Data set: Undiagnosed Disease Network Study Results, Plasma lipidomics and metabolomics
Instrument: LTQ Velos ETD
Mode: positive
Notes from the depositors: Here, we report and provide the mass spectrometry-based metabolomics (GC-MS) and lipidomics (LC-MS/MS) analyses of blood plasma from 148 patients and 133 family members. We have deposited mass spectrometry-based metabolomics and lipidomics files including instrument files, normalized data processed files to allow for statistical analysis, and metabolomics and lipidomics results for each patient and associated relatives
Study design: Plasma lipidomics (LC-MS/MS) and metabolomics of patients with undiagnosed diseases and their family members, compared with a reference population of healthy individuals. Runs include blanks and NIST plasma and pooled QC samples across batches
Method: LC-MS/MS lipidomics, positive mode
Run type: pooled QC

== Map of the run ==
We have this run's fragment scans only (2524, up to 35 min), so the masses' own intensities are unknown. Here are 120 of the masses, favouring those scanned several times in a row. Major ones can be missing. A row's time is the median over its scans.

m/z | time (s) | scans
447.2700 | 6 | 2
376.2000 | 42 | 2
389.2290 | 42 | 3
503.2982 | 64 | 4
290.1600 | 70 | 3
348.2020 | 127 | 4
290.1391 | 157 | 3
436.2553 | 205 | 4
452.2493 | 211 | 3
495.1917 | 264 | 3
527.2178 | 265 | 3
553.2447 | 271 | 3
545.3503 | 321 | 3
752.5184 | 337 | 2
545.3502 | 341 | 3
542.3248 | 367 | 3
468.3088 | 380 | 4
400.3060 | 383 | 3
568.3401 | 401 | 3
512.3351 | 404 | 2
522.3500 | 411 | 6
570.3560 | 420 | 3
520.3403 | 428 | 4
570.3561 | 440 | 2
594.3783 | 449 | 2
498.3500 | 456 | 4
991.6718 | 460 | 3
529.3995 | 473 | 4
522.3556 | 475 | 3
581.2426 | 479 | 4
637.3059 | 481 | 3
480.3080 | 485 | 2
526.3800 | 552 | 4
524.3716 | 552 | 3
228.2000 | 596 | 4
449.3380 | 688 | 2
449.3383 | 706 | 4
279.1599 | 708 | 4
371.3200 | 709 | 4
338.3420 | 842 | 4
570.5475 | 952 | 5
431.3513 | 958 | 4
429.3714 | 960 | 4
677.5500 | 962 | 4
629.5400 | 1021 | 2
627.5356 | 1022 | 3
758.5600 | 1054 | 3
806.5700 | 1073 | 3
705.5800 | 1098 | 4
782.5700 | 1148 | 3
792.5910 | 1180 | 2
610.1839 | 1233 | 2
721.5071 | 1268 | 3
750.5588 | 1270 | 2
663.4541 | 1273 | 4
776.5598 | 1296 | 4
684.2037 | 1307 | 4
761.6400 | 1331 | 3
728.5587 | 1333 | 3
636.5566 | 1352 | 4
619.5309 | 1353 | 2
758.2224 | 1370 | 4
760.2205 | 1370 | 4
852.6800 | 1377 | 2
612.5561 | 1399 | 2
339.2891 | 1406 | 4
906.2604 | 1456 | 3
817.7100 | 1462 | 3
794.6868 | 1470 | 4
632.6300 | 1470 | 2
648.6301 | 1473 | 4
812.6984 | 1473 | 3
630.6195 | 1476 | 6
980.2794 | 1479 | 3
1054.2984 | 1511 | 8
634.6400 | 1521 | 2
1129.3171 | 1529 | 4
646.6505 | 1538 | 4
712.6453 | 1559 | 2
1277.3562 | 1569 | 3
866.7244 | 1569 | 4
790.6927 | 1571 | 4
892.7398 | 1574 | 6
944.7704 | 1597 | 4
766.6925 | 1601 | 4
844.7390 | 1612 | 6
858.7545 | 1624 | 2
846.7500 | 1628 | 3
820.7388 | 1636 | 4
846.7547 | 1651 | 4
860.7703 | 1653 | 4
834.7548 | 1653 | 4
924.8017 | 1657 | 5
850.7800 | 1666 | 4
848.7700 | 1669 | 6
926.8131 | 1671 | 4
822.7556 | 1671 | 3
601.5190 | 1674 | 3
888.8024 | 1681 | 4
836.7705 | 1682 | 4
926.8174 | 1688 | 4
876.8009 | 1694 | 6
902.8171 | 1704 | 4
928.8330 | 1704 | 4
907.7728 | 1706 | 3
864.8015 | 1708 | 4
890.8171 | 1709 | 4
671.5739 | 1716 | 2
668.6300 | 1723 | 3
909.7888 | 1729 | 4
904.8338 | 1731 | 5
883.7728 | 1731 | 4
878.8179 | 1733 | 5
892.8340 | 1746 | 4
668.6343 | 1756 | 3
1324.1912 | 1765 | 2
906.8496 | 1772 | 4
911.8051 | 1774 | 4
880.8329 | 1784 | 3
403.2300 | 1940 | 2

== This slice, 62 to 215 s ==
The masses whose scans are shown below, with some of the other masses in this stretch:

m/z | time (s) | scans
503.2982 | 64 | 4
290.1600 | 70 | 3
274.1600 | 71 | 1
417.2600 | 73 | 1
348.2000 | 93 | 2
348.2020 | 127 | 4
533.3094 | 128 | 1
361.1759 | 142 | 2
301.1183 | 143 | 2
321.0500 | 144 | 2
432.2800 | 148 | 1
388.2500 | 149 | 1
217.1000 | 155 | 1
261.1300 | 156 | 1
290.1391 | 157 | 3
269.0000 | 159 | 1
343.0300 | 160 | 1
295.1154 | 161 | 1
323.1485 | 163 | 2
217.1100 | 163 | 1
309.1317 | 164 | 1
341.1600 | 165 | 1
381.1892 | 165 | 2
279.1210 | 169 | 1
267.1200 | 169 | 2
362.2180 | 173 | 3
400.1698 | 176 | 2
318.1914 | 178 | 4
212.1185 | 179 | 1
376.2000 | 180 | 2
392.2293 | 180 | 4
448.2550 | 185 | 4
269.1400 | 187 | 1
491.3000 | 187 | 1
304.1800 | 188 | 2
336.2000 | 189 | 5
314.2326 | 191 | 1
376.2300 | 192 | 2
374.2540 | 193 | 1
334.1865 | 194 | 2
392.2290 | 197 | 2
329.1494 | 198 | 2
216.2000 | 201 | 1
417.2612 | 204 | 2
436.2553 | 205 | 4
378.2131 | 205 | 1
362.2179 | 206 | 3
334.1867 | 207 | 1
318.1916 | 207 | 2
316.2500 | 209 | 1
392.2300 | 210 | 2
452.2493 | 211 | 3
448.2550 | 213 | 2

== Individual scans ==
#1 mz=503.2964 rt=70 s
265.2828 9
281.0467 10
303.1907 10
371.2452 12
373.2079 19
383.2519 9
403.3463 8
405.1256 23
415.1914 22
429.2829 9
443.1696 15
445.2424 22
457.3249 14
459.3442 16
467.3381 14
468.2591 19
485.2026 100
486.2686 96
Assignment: Neutral losses: NH3 to 486.2686, H2O + NH3 to 468.2591.

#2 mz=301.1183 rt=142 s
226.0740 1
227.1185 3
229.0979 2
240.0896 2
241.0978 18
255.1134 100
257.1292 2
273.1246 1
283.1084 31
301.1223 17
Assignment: Ion formula C16H17N2O4+; adduct and structure open. Estimated probability 1.00.
Peak formulas, by exact mass:
- 301.1223 precursor
- 283.1084 C16H15N2O3+ (loss of H2O)
- 255.1134 C15H15N2O2+ (loss of CH2O2)
- 241.0978 C14H13N2O2+ (loss of C2H4O2)

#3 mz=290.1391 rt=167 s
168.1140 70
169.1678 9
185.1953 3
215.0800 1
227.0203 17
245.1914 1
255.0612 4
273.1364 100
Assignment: Best ion formula, uncertain: C16H20NO4+. Estimated probability 0.83.
Peak formulas, by exact mass:
- 273.1364 C16H19NO3+•

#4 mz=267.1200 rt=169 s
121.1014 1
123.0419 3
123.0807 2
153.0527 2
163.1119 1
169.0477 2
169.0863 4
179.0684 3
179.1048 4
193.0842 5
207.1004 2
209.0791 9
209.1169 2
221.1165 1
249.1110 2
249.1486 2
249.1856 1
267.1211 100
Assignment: Likely formula C12H20O5 ([M+Na]+, ion C12H20NaO5+). Estimated probability 0.83.
Peak formulas, by exact mass:
- 267.1211 precursor
- 249.1110 C12H18NaO4+ (loss of H2O)
- 209.1169 C12H17O3+
- 209.0791 C9H14NaO4+ (loss of C3H6O)
- 207.1004 C10H16NaO3+ (loss of C2H4O2)
- 193.0842 C9H14NaO3+ (loss of C3H6O2)
- 179.1048 C9H16NaO2+ (loss of C3H4O3)
- 179.0684 C8H12NaO3+ (loss of C4H8O2)
- 169.0863 C9H13O3+ (loss of C3H7NaO2)
- 169.0477 C6H10NaO4+ (loss of C6H10O)
- 163.1119 C11H15O+
- 153.0527 C6H10NaO3+ (loss of C6H10O2)
- 123.0807 C8H11O+ (loss of C4H9NaO4)
- 123.0419 C5H8NaO2+ (loss of C7H12O3)
- 121.1014 C9H13+ (loss of C3H7NaO5)

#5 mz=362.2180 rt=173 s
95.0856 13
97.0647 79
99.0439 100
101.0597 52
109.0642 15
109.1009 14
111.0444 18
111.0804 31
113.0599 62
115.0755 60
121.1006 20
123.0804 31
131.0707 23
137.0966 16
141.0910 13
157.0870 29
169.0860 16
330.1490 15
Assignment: Likely formula C17H28O7 ([M+NH4]+, ion C17H32NO7+). Estimated probability 0.78.
Peak formulas, by exact mass:
- 169.0860 C9H13O3+ (loss of C8H19NO4)
- 157.0870 C8H13O3+
- 141.0910 C8H13O2+
- 137.0966 C9H13O+
- 131.0707 C6H11O3+
- 123.0804 C8H11O+
- 121.1006 C9H13+
- 115.0755 C6H11O2+
- 113.0599 C6H9O2+
- 111.0804 C7H11O+
- 111.0444 C6H7O2+
- 109.1009 C8H13+
- 109.0642 C7H9O+
- 101.0597 C5H9O2+
- 99.0439 C5H7O2+
- 97.0647 C6H9O+
- 95.0856 C7H11+

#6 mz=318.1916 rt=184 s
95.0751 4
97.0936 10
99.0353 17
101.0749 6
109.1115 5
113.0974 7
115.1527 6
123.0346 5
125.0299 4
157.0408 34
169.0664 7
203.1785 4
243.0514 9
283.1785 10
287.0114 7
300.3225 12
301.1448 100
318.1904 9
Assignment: Ion formula C15H28NO6+; adduct and structure open. This scan alone may not settle the call. Some main peaks are unassigned, so the spectrum may be mixed.

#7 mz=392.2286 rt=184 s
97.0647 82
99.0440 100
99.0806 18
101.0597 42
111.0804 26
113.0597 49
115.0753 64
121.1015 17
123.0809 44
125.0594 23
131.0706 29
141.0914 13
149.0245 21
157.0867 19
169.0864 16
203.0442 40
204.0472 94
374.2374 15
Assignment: Best ion formula, uncertain: C19H30N5O4+. This scan alone may not settle the call. Estimated probability 0.62.
Peak formulas, by exact mass:
- 203.0442 C8H5N5O2+•
- 169.0864 C9H13O3+
- 157.0867 C8H13O3+
- 149.0245 C8H5O3+
- 141.0914 C8H13O2+
- 131.0706 C6H11O3+
- 125.0594 C7H9O2+
- 123.0809 C8H11O+
- 121.1015 C9H13+
- 115.0753 C6H11O2+
- 113.0597 C6H9O2+
- 111.0804 C7H11O+
- 101.0597 C5H9O2+
- 99.0806 C6H11O+
- 99.0440 C5H7O2+
- 97.0647 C6H9O+

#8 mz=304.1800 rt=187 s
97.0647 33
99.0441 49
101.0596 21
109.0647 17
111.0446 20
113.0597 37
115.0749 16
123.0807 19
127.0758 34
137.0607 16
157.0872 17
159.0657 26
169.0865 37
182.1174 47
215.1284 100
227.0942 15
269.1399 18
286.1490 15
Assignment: Small ions: 127.0758 C7H11O2+, 111.0446 C6H7O2+.

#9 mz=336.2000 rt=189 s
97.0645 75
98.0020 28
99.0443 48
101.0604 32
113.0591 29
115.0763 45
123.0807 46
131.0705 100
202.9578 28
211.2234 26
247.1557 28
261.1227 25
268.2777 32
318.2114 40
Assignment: Best ion formula, uncertain: C15H30NO7+. This ion alone may not settle the call. Estimated probability 0.74.
Peak formulas, by exact mass:
- 247.1557 C12H23O5+ (loss of C3H7NO2)
- 131.0705 C6H11O3+
- 123.0807 C8H11O+
- 115.0763 C6H11O2+
- 113.0591 C6H9O2+
- 101.0604 C5H9O2+
- 99.0443 C5H7O2+
- 97.0645 C6H9O+

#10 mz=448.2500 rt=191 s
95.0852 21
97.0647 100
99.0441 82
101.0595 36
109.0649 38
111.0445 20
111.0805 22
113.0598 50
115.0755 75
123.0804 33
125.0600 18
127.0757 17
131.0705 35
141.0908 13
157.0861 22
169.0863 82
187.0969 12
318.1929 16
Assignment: Small ions: 127.0757 C7H11O2+, 111.0445 C6H7O2+, 95.0852 C7H11+. Tentative formulas, best first: C28H34NO4+ 0.28.

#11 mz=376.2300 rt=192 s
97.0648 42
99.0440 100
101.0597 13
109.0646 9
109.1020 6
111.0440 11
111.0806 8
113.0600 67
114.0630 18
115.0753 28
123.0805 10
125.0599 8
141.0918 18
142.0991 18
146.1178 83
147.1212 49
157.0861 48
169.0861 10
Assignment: Tentative formulas, best first: C16H35NNaO7+ 0.81. The first would be C16H35NO7 as [M+Na]+. If C16H35NNaO7+: fragments: 169.0861 C9H13O3+, 157.0861 C8H13O3+, 146.1178 C7H16NO2+, 141.0918 C8H13O2+, 125.0599 C7H9O2+, 123.0805 C8H11O+, 115.0753 C6H11O2+, 113.0600 C6H9O2+, 111.0806 C7H11O+, 111.0440 C6H7O2+, 109.1020 C8H13+, 109.0646 C7H9O+, 101.0597 C5H9O2+, 99.0440 C5H7O2+, 97.0648 C6H9O+.

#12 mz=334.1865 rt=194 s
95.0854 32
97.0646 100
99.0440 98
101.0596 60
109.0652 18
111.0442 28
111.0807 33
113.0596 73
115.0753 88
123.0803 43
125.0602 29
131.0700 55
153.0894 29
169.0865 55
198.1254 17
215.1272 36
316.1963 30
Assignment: Likely formula C15H24O7 ([M+NH4]+, ion C15H28NO7+). This scan alone may not settle the call. Estimated probability 0.75.
Peak formulas, by exact mass:
- 215.1272 C11H19O4+ (loss of C4H9NO3)
- 169.0865 C9H13O3+ (loss of C6H15NO4)
- 131.0700 C6H11O3+
- 125.0602 C7H9O2+
- 123.0803 C8H11O+
- 115.0753 C6H11O2+
- 113.0596 C6H9O2+
- 111.0807 C7H11O+
- 111.0442 C6H7O2+
- 109.0652 C7H9O+
- 101.0596 C5H9O2+
- 99.0440 C5H7O2+
- 97.0646 C6H9O+
- 95.0854 C7H11+

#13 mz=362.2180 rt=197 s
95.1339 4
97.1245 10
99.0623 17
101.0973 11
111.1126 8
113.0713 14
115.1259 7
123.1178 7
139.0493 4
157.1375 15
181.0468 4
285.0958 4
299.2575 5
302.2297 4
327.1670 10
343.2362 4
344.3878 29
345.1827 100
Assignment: Ion formula C17H32NO7+; adduct and structure open. This scan alone may not settle the call. Some main peaks are unassigned, so the spectrum may be mixed.

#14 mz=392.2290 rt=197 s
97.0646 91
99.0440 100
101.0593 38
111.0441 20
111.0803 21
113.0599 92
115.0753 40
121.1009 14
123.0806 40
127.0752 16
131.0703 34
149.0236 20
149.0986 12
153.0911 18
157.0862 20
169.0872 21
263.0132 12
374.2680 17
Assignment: Best ion formula, uncertain: C18H34NO8+. Estimated probability 0.64.
Peak formulas, by exact mass:
- 157.0862 C8H13O3+
- 153.0911 C9H13O2+
- 149.0236 C8H5O3+
- 131.0703 C6H11O3+
- 127.0752 C7H11O2+
- 123.0806 C8H11O+
- 121.1009 C9H13+
- 115.0753 C6H11O2+
- 113.0599 C6H9O2+
- 111.0803 C7H11O+
- 111.0441 C6H7O2+
- 101.0593 C5H9O2+
- 99.0440 C5H7O2+
- 97.0646 C6H9O+

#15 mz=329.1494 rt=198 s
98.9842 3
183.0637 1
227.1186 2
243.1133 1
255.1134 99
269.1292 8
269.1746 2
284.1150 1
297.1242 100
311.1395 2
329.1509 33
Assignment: Likely formula C18H20N2O4 ([M+H]+, ion C18H21N2O4+). Estimated probability 0.94.
Possible structures for C18H20N2O4 [M+H]+ (probability):
- C=CC1=C(C)C(=O)NC1=Cc1[nH]c(C=O)c(CCC(=O)OC)c1C, p=0.07
- CCC1=C2CCc3c([nH]c(C=O)c3CCC(=O)OC)C=C2NC1=O, p=0.07
- C=CC1=C(C)C(=Cc2[nH]c(C=O)c(CCC(=O)OC)c2C)NC1=O, p=0.07
- something else, p=0.79
Peak formulas, by exact mass:
- 329.1509 precursor
- 297.1242 C17H17N2O3+ (loss of CH4O)
- 269.1292 C16H17N2O2+ (loss of C2H4O2)
- 255.1134 C15H15N2O2+ (loss of C3H6O2)

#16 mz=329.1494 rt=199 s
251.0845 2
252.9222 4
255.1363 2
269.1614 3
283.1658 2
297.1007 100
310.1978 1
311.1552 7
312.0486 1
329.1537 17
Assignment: Likely formula C18H20N2O4 ([M+H]+, ion C18H21N2O4+). This scan alone may not settle the call. Estimated probability 0.88.
Possible structures for C18H20N2O4 [M+H]+ (probability):
- C=CC1=C(C)C(=O)NC1=Cc1[nH]c(C=O)c(CCC(=O)OC)c1C, p=0.06
- CCC1=C2CCc3c([nH]c(C=O)c3CCC(=O)OC)C=C2NC1=O, p=0.06
- C=CC1=C(C)C(=Cc2[nH]c(C=O)c(CCC(=O)OC)c2C)NC1=O, p=0.06
- something else, p=0.82
Peak formulas, by exact mass:
- 329.1537 precursor
- 297.1007 C17H15NO4+•

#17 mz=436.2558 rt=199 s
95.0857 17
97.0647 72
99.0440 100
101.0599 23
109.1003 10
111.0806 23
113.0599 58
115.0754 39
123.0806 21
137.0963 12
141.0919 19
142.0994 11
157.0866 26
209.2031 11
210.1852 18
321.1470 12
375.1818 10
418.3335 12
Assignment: Best ion formula, uncertain: C20H38NO9+. The call may need more than this one scan. Estimated probability 0.53.
Peak formulas, by exact mass:
- 210.1852 C13H24NO+
- 157.0866 C8H13O3+
- 141.0919 C8H13O2+
- 137.0963 C9H13O+
- 123.0806 C8H11O+
- 115.0754 C6H11O2+
- 113.0599 C6H9O2+
- 111.0806 C7H11O+
- 109.1003 C8H13+
- 101.0599 C5H9O2+
- 99.0440 C5H7O2+
- 97.0647 C6H9O+
- 95.0857 C7H11+

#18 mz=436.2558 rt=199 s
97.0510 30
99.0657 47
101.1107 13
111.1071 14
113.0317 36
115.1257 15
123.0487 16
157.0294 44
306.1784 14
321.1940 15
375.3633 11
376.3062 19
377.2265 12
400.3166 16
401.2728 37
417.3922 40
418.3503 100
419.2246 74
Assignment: Small ions: 99.0657 C3H7N4+.

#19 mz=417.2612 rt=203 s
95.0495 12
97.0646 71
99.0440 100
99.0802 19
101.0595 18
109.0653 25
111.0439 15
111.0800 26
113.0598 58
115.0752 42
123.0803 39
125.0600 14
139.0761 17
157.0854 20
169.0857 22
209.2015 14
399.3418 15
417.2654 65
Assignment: Small ions: 125.0600 C7H9O2+, 109.0653 C7H9O+, 95.0495 C6H7O+. Tentative formulas, best first: C25H37O5+ 0.18; C23H38NaO5+ 0.12.

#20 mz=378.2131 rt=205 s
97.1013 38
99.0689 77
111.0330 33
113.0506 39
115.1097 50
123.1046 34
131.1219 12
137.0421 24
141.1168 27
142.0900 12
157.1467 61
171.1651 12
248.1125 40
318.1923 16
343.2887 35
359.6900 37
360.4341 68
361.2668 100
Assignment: Best ion formula, uncertain: C17H32NO8+. This scan alone may not settle the call.

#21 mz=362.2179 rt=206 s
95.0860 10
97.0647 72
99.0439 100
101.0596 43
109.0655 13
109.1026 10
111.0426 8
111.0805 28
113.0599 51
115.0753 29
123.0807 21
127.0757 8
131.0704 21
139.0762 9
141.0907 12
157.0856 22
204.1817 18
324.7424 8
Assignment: Likely formula C17H28O7 ([M+NH4]+, ion C17H32NO7+). Estimated probability 0.78.
Peak formulas, by exact mass:
- 157.0856 C8H13O3+
- 141.0907 C8H13O2+
- 139.0762 C8H11O2+
- 131.0704 C6H11O3+
- 127.0757 C7H11O2+
- 123.0807 C8H11O+
- 115.0753 C6H11O2+
- 113.0599 C6H9O2+
- 111.0805 C7H11O+
- 109.0655 C7H9O+
- 101.0596 C5H9O2+
- 99.0439 C5H7O2+
- 97.0647 C6H9O+
- 95.0860 C7H11+

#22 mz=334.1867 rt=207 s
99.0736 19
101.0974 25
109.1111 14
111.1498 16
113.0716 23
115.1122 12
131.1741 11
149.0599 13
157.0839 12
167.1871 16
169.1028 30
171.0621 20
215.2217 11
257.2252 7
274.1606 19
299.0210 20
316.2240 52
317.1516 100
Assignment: Ion formula C15H28NO7+; adduct and structure open. This scan alone may not settle the call. Some main peaks are unassigned, so the spectrum may be mixed.

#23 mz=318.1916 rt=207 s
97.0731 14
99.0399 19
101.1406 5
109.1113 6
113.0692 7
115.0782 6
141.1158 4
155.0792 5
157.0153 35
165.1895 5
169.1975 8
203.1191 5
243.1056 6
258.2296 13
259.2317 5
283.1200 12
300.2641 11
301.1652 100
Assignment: Ion formula C15H28NO6+; adduct and structure open. This scan alone may not settle the call.

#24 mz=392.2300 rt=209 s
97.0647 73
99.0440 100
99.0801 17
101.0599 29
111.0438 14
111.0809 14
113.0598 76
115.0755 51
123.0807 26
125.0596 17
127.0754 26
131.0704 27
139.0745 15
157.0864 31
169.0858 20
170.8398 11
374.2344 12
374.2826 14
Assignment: Best ion formula, uncertain: C18H34NO8+. Estimated probability 0.64.
Peak formulas, by exact mass:
- 169.0858 C9H13O3+
- 157.0864 C8H13O3+
- 131.0704 C6H11O3+
- 127.0754 C7H11O2+
- 125.0596 C7H9O2+
- 123.0807 C8H11O+
- 115.0755 C6H11O2+
- 113.0598 C6H9O2+
- 111.0809 C7H11O+
- 111.0438 C6H7O2+
- 101.0599 C5H9O2+
- 99.0801 C6H11O+
- 99.0440 C5H7O2+
- 97.0647 C6H9O+

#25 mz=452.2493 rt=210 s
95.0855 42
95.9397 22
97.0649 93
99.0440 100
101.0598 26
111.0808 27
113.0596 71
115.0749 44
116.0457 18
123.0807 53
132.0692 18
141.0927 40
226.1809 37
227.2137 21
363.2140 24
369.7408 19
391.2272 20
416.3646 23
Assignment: Small ions: 111.0808 C7H11O+, 95.0855 C7H11+.

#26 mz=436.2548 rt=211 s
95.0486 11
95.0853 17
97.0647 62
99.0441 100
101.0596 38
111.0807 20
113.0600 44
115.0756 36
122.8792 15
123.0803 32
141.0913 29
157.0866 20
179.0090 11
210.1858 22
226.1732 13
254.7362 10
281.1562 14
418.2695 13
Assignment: Best ion formula, uncertain: C20H38NO9+. The call may need more than this one scan. Estimated probability 0.64.
Peak formulas, by exact mass:
- 226.1732 C17H22+•
- 210.1858 C13H24NO+
- 157.0866 C8H13O3+
- 141.0913 C8H13O2+
- 123.0803 C8H11O+
- 115.0756 C6H11O2+
- 113.0600 C6H9O2+
- 111.0807 C7H11O+
- 101.0596 C5H9O2+
- 99.0441 C5H7O2+
- 97.0647 C6H9O+
- 95.0853 C7H11+
- 95.0486 C6H7O+

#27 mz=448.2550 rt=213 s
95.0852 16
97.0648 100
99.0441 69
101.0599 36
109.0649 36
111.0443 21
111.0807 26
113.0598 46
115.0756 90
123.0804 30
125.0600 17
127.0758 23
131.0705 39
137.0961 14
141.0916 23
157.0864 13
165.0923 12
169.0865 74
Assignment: Best ion formula, uncertain: C21H38NO9+. Estimated probability 0.59.
Peak formulas, by exact mass:
- 169.0865 C9H13O3+
- 157.0864 C8H13O3+
- 141.0916 C8H13O2+
- 137.0961 C9H13O+
- 131.0705 C6H11O3+
- 127.0758 C7H11O2+
- 125.0600 C7H9O2+
- 123.0804 C8H11O+
- 115.0756 C6H11O2+
- 113.0598 C6H9O2+
- 111.0807 C7H11O+
- 111.0443 C6H7O2+
- 109.0649 C7H9O+
- 101.0599 C5H9O2+
- 99.0441 C5H7O2+
- 97.0648 C6H9O+
- 95.0852 C7H11+

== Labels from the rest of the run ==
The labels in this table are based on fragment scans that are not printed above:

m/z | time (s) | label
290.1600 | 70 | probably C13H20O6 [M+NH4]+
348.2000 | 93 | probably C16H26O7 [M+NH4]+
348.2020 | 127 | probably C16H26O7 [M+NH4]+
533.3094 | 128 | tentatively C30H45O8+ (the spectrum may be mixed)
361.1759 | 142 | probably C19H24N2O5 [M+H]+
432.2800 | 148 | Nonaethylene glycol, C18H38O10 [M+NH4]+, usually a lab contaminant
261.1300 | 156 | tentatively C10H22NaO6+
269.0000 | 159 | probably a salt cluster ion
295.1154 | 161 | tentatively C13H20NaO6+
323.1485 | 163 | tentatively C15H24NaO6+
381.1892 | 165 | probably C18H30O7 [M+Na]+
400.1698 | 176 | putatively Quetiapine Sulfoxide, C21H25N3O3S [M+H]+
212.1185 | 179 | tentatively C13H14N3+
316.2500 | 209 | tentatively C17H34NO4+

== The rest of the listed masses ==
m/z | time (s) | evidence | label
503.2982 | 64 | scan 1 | unlabelled
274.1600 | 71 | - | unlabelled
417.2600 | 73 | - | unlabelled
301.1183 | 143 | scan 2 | C16H17N2O4+
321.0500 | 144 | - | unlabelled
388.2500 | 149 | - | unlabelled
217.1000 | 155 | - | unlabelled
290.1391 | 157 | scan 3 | tentatively C16H20NO4+
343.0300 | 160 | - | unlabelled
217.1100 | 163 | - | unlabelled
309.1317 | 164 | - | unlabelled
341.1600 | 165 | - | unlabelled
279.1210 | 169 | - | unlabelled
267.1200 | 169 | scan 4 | probably C12H20O5 [M+Na]+
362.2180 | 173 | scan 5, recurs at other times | probably C17H28O7 [M+NH4]+ (perhaps background, or a peak's tail)
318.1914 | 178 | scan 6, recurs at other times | probably C15H28NO6+ (the spectrum may be mixed) (perhaps background, or a peak's tail)
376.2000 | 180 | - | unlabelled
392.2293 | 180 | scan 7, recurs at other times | tentatively C19H30N5O4+ (perhaps background, or a peak's tail)
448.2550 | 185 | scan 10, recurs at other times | unlabelled (perhaps background, or a peak's tail)
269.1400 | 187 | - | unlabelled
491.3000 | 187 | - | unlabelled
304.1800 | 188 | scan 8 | unlabelled
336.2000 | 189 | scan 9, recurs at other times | tentatively C15H30NO7+ (perhaps background, or a peak's tail)
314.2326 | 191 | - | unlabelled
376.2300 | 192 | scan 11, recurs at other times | unlabelled (perhaps background, or a peak's tail)
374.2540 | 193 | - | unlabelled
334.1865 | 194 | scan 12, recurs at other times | probably C15H24O7 [M+NH4]+ (perhaps background, or a peak's tail)
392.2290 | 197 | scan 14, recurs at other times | tentatively C18H34NO8+ (perhaps background, or a peak's tail)
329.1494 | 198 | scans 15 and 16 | probably C18H20N2O4 [M+H]+
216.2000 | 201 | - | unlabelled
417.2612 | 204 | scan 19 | unlabelled
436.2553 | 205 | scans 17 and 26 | tentatively C20H38NO9+
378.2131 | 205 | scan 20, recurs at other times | tentatively C17H32NO8+ (perhaps background, or a peak's tail)
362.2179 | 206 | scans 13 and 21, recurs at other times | probably C17H28O7 [M+NH4]+ (perhaps background, or a peak's tail)
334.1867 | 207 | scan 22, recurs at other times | probably C15H28NO7+ (the spectrum may be mixed) (perhaps background, or a peak's tail)
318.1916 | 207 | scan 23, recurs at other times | probably C15H28NO6+ (perhaps background, or a peak's tail)
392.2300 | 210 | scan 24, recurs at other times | tentatively C18H34NO8+ (perhaps background, or a peak's tail)
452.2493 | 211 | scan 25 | unlabelled
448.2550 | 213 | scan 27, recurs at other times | tentatively C21H38NO9+ (perhaps background, or a peak's tail)